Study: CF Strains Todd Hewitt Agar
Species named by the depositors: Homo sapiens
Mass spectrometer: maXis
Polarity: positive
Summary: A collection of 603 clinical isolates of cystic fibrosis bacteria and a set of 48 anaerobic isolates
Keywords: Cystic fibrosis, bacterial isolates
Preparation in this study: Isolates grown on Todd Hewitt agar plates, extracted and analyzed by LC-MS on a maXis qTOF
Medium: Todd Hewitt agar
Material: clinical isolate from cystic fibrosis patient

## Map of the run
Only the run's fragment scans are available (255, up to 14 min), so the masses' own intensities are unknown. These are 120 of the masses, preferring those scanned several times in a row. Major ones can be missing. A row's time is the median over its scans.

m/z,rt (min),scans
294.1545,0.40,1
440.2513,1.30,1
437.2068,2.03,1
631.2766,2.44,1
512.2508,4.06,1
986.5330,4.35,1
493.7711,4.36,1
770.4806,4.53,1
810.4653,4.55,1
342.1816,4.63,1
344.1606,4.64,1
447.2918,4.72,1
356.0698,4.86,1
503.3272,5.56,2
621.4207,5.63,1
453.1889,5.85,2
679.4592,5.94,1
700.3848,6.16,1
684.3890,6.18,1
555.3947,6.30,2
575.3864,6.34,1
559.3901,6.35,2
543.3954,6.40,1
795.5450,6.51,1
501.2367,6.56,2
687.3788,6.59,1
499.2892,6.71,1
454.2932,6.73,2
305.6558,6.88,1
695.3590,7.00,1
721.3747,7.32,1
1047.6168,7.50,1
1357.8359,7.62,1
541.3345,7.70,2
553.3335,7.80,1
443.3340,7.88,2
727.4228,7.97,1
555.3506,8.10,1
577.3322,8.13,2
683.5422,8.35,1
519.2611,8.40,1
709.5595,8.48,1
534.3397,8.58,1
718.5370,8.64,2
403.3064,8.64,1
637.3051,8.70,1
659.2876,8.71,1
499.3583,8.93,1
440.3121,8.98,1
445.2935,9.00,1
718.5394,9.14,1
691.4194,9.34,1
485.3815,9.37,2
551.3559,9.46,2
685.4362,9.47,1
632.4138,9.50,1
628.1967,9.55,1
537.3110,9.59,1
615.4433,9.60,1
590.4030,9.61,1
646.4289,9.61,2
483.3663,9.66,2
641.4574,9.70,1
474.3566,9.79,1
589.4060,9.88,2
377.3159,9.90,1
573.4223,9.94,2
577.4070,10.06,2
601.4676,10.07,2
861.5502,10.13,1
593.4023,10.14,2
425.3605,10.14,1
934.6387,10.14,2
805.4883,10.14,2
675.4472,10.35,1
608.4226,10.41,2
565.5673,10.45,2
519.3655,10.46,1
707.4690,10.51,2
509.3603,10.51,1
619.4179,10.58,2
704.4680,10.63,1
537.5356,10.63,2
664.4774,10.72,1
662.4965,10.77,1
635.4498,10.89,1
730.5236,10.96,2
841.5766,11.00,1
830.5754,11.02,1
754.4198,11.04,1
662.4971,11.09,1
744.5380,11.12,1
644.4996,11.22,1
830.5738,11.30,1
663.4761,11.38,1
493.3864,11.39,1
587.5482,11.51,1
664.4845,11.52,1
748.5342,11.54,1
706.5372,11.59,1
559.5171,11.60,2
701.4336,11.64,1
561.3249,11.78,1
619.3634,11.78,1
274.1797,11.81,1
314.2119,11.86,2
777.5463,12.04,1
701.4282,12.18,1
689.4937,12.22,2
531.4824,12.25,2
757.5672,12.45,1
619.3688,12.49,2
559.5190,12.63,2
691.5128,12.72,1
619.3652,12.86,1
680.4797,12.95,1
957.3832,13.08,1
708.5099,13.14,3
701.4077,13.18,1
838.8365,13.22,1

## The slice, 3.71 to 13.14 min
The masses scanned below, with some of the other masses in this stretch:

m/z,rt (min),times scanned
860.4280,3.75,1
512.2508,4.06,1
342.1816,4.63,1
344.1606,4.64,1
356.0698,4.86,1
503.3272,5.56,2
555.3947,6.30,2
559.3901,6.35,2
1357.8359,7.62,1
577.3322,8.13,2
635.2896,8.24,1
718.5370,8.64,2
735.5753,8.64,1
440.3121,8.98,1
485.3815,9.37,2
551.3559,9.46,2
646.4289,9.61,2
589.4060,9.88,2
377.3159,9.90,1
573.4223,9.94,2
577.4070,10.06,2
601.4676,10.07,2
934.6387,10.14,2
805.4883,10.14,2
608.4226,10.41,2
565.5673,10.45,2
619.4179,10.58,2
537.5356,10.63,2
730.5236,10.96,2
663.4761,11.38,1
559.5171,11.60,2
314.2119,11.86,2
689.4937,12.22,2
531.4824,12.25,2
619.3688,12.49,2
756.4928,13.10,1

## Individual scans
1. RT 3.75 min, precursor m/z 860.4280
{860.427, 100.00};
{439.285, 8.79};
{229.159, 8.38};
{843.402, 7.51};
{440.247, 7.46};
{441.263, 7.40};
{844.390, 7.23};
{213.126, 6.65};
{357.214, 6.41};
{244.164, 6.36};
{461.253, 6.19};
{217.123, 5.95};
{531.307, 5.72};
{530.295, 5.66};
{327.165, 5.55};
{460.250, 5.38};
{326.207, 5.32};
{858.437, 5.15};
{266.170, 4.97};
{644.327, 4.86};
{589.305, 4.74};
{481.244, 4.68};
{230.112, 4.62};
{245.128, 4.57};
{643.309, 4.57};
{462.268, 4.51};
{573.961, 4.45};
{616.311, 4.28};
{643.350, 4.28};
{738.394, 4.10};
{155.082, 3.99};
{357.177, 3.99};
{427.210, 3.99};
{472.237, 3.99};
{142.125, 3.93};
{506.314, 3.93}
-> Likely formula C41H59N9O10 ([M+Na]+, ion C41H59N9NaO10+). This ion alone may not settle the call. Confidence 0.79.
Assigned peaks: 860.427 C41H59N9NaO10+ (precursor) | 844.390 C40H55N9NaO10+ (CH4 lost) | 843.402 C41H56N8NaO10+ (NH3 lost) | 229.159 C16H21O+ | 217.123 C14H17O2+ | 213.126 C15H17O+

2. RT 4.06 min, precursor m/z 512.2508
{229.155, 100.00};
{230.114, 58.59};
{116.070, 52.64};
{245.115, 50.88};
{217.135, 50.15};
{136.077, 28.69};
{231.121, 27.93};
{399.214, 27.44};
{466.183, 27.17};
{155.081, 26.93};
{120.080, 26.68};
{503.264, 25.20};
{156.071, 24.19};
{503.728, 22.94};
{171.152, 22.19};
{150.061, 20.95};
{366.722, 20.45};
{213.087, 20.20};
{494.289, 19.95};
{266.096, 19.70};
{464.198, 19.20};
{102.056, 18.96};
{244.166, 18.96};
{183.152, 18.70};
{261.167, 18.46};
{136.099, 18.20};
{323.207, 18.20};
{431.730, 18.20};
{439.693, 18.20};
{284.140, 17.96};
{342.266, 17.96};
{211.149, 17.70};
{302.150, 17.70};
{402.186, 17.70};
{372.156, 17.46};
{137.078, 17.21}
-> Small ions: 120.080 C8H10N+, 116.070 C5H10NO2+.

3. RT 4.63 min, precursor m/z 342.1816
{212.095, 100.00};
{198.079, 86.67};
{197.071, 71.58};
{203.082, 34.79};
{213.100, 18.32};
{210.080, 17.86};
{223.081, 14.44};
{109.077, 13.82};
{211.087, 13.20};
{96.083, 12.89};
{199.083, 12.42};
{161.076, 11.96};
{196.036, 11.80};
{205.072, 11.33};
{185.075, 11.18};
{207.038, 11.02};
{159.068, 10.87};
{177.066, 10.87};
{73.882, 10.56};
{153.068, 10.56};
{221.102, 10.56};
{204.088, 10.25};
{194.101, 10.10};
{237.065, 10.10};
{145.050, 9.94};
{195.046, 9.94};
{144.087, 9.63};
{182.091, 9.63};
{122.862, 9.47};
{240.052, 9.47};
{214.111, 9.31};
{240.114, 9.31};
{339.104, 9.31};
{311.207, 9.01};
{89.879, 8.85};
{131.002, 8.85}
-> Tentative composition C19H24N3O3+. Confidence 0.54.
Assigned peaks: 211.087 C13H11N2O+ (C6H13NO2 lost) | 203.082 C11H11N2O2+ (C8H13NO lost) | 197.071 C12H9N2O+ (C7H15NO2 lost) | 182.091 C8H12N3O2+ (C11H12O lost) | 177.066 C9H9N2O2+ (C10H15NO lost) | 153.068 C12H9+ (C7H15N3O3 lost)

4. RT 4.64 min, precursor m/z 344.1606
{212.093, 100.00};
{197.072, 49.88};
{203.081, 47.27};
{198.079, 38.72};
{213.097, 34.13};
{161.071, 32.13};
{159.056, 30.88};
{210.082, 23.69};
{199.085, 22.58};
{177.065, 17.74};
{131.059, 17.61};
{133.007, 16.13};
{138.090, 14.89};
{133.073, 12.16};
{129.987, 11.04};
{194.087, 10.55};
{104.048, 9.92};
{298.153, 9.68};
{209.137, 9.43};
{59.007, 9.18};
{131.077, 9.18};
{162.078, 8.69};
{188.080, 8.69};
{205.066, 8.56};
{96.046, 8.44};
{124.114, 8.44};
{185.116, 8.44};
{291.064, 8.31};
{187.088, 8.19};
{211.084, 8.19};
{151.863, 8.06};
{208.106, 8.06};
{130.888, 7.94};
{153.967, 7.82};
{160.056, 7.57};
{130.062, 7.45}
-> Tentative composition C18H22N3O4+. Confidence 0.59.
Assigned peaks: 298.153 C17H20N3O2+ (CH2O2 lost) | 208.106 C10H14N3O2+ (C8H8O2 lost) | 205.066 C15H9O+ | 203.081 C11H11N2O2+ (C7H11NO2 lost) | 199.085 C12H11N2O+ (C6H11NO3 lost) | 188.080 C10H10N3O+ (C8H12O3 lost) | 187.088 C11H11N2O+ (C7H11NO3 lost) | 185.116 C10H17O3+ (C8H5N3O lost) | 177.065 C9H9N2O2+ (C9H13NO2 lost) | 161.071 C9H9N2O+ (C9H13NO3 lost) | 159.056 C9H7N2O+ (C9H15NO3 lost) | 138.090 C8H12NO+ | 131.059 C8H7N2+ | 130.062 C4H8N3O2+ | 104.048 C7H6N+

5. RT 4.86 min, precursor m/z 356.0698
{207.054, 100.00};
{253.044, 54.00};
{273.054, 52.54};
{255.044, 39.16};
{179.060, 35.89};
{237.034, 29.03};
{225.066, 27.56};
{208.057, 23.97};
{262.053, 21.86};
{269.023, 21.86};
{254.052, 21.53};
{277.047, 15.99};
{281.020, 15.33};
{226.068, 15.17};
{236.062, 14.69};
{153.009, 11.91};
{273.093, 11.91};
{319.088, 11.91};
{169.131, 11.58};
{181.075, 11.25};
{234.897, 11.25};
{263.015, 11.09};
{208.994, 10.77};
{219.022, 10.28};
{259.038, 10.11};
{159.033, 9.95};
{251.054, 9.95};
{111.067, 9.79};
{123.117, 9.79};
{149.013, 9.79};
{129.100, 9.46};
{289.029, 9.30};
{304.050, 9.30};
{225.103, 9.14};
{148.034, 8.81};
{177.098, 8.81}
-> Tentative composition C17H14N3O4S+. Confidence 0.61.
Assigned peaks: 262.053 C13H12NO3S+ (C4H2N2O lost) | 253.044 C14H9N2OS+ (C3H5NO3 lost) | 226.068 C14H12NS+ (C3H2N2O4 lost) | 225.103 C14H13N2O+ (C3HNO3S lost) | 225.066 C13H9N2O2+ (C4H5NO2S lost) | 219.022 C10H7N2O2S+ (C7H7NO2 lost) | 207.054 C13H7N2O+ (C4H7NO3S lost) | 181.075 C12H9N2+ (C5H5NO4S lost) | 179.060 C12H7N2+ (C5H7NO4S lost) | 148.034 C3H6N3O4+
Ranked candidates for C17H13N3O4S [M+H]+: O=C(O)CNC(=O)CSC(=O)c1cccc2nc3ccccc3nc12 (in silico) (20%) | none of these (80%)

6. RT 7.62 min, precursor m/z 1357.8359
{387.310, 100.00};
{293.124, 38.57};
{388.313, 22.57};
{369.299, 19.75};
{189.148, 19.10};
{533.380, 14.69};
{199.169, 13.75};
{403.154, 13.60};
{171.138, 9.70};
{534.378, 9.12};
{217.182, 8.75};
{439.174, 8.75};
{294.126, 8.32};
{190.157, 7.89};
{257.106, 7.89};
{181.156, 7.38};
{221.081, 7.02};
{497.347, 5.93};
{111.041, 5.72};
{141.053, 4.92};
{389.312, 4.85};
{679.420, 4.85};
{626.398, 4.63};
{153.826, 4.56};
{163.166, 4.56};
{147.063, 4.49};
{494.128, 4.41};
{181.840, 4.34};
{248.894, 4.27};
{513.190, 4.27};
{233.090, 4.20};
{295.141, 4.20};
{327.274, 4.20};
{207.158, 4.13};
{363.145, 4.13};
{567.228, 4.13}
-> Tentative composition C68H125O26+. Confidence 0.75.
Assigned peaks: 513.190 C31H29O7+ | 497.347 C28H49O7+ | 439.174 C25H27O7+ | 403.154 C25H23O5+ | 387.310 C22H43O5+ | 369.299 C22H41O4+ | 363.145 C19H23O7+ | 293.124 C12H21O8+ | 221.081 C12H13O4+ | 207.158 C10H23O4+ | 199.169 C12H23O2+ | 189.148 C10H21O3+ | 171.138 C10H19O2+ | 141.053 C7H9O3+
Ranked candidates for C34H62O13 [2M+H]+: CCCCCCCCCC(CC(=O)OC(CCCCCCC)CC(=O)O)OC1OC(C)C(O)C(O)C1OC1OC(C)C(O)C(O)C1O (10%) | CCCCCCCCCC(CC(=O)O)OC(=O)CC(CCCCCCC)OC1OC(C)C(O)C(O)C1OC1OC(C)C(O)C(O)C1O (7%) | none of these (83%)

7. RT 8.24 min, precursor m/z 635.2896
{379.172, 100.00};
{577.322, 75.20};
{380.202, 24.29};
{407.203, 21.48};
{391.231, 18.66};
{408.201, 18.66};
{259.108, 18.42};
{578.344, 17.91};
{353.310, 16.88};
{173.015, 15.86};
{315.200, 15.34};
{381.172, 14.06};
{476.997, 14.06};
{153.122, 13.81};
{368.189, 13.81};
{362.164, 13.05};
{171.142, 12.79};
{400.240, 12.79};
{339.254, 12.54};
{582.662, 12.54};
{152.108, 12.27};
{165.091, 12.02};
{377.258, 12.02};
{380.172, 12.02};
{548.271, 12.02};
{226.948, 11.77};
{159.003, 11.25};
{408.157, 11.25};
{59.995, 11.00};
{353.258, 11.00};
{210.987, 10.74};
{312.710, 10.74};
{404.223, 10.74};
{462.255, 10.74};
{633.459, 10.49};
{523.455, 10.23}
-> No confident match or formula.

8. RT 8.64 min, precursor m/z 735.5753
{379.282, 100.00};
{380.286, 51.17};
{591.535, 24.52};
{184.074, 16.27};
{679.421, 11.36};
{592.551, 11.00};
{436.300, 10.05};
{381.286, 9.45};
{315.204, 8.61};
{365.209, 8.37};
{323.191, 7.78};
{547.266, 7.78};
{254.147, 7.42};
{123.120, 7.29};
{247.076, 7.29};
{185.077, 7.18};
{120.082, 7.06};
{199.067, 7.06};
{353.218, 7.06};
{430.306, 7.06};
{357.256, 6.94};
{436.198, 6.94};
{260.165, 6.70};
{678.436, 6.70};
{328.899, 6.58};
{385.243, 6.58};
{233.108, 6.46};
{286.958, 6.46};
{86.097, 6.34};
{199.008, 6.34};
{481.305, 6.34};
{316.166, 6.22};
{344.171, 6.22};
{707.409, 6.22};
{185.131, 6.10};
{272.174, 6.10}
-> Tentative composition C42H80NaO8+. A better scan would help confirm this. Confidence 0.83.
Assigned peaks: 353.218 C16H33O8+

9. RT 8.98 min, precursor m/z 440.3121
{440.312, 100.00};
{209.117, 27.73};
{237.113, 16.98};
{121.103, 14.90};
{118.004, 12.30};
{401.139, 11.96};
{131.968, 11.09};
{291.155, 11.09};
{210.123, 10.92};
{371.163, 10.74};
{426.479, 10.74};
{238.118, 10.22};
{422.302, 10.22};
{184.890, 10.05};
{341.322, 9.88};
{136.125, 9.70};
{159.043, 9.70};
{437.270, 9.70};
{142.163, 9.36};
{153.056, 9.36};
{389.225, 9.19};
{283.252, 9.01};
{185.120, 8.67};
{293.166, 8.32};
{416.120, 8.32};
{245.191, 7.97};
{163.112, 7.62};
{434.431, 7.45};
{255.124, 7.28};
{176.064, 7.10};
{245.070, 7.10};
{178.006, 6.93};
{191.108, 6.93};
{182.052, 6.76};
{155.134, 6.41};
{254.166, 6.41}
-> Losses from the precursor: H2O to 422.302. Small ions: 163.112 C11H15O+.

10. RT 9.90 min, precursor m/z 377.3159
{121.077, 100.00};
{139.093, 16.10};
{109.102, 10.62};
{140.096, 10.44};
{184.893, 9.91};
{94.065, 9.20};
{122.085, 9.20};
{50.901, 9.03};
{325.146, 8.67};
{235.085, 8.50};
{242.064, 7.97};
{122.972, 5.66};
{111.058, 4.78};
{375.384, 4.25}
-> Tentative composition C23H41N2O2+. Confidence 0.69.
Assigned peaks: 121.077 C7H9N2+ | 109.102 C8H13+ | 94.065 C6H8N+
Ranked candidates for C23H40N2O2 [M+H]+: CCCCCCCCCCCCCCCC(=O)OCc1cnc(C)nc1C (in silico) (11%) | none of these (89%)

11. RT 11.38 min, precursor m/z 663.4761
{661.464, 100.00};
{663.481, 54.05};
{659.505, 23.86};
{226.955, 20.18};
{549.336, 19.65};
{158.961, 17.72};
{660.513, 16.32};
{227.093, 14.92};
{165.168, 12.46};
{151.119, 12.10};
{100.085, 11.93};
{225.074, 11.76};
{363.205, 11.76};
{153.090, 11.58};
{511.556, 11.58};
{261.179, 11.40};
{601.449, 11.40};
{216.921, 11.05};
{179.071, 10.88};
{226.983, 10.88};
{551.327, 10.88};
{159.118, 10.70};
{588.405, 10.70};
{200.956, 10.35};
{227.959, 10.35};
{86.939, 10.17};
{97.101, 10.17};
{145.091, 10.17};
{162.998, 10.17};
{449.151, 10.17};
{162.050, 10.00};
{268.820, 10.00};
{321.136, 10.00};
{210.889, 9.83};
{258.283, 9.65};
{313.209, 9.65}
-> Small ions: 100.085 C4H10N3+, 97.101 C7H13+.

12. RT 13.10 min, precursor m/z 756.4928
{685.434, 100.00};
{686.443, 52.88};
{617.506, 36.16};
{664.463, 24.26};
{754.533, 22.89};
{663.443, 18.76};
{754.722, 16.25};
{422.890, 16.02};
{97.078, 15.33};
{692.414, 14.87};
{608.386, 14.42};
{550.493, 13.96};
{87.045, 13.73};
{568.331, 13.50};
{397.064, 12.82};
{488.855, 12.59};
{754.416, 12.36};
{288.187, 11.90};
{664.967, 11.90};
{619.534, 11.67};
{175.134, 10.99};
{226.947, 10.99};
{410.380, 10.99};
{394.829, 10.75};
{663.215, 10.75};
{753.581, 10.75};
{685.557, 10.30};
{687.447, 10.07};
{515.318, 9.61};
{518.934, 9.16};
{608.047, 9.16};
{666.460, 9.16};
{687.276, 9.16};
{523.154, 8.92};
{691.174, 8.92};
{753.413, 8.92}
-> Small ions: 87.045 C4H7O2+. Formula candidates: C37H74NO12S+ 0.10.

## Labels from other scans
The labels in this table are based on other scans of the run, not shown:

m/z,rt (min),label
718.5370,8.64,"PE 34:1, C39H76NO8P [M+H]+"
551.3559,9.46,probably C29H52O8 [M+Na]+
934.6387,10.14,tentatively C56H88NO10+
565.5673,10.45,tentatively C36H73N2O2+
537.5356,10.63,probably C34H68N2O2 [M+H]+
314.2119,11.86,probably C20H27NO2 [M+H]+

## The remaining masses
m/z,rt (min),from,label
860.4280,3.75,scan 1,probably C41H59N9O10 [M+Na]+
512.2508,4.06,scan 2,no label
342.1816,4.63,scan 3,tentatively C19H24N3O3+
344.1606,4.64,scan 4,tentatively C18H22N3O4+
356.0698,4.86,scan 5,tentatively C17H14N3O4S+
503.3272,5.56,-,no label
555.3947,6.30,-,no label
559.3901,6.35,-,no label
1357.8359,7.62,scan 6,tentatively C68H125O26+
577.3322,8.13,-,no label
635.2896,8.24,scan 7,no label
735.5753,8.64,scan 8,tentatively C42H80NaO8+
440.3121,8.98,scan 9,no label
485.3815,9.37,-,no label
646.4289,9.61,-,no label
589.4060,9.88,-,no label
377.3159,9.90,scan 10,tentatively C23H41N2O2+
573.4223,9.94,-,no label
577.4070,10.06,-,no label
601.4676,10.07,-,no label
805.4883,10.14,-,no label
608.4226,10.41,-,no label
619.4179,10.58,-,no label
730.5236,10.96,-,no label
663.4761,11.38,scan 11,no label
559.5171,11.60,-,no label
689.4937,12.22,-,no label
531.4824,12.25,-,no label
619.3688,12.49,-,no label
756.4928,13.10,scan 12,no label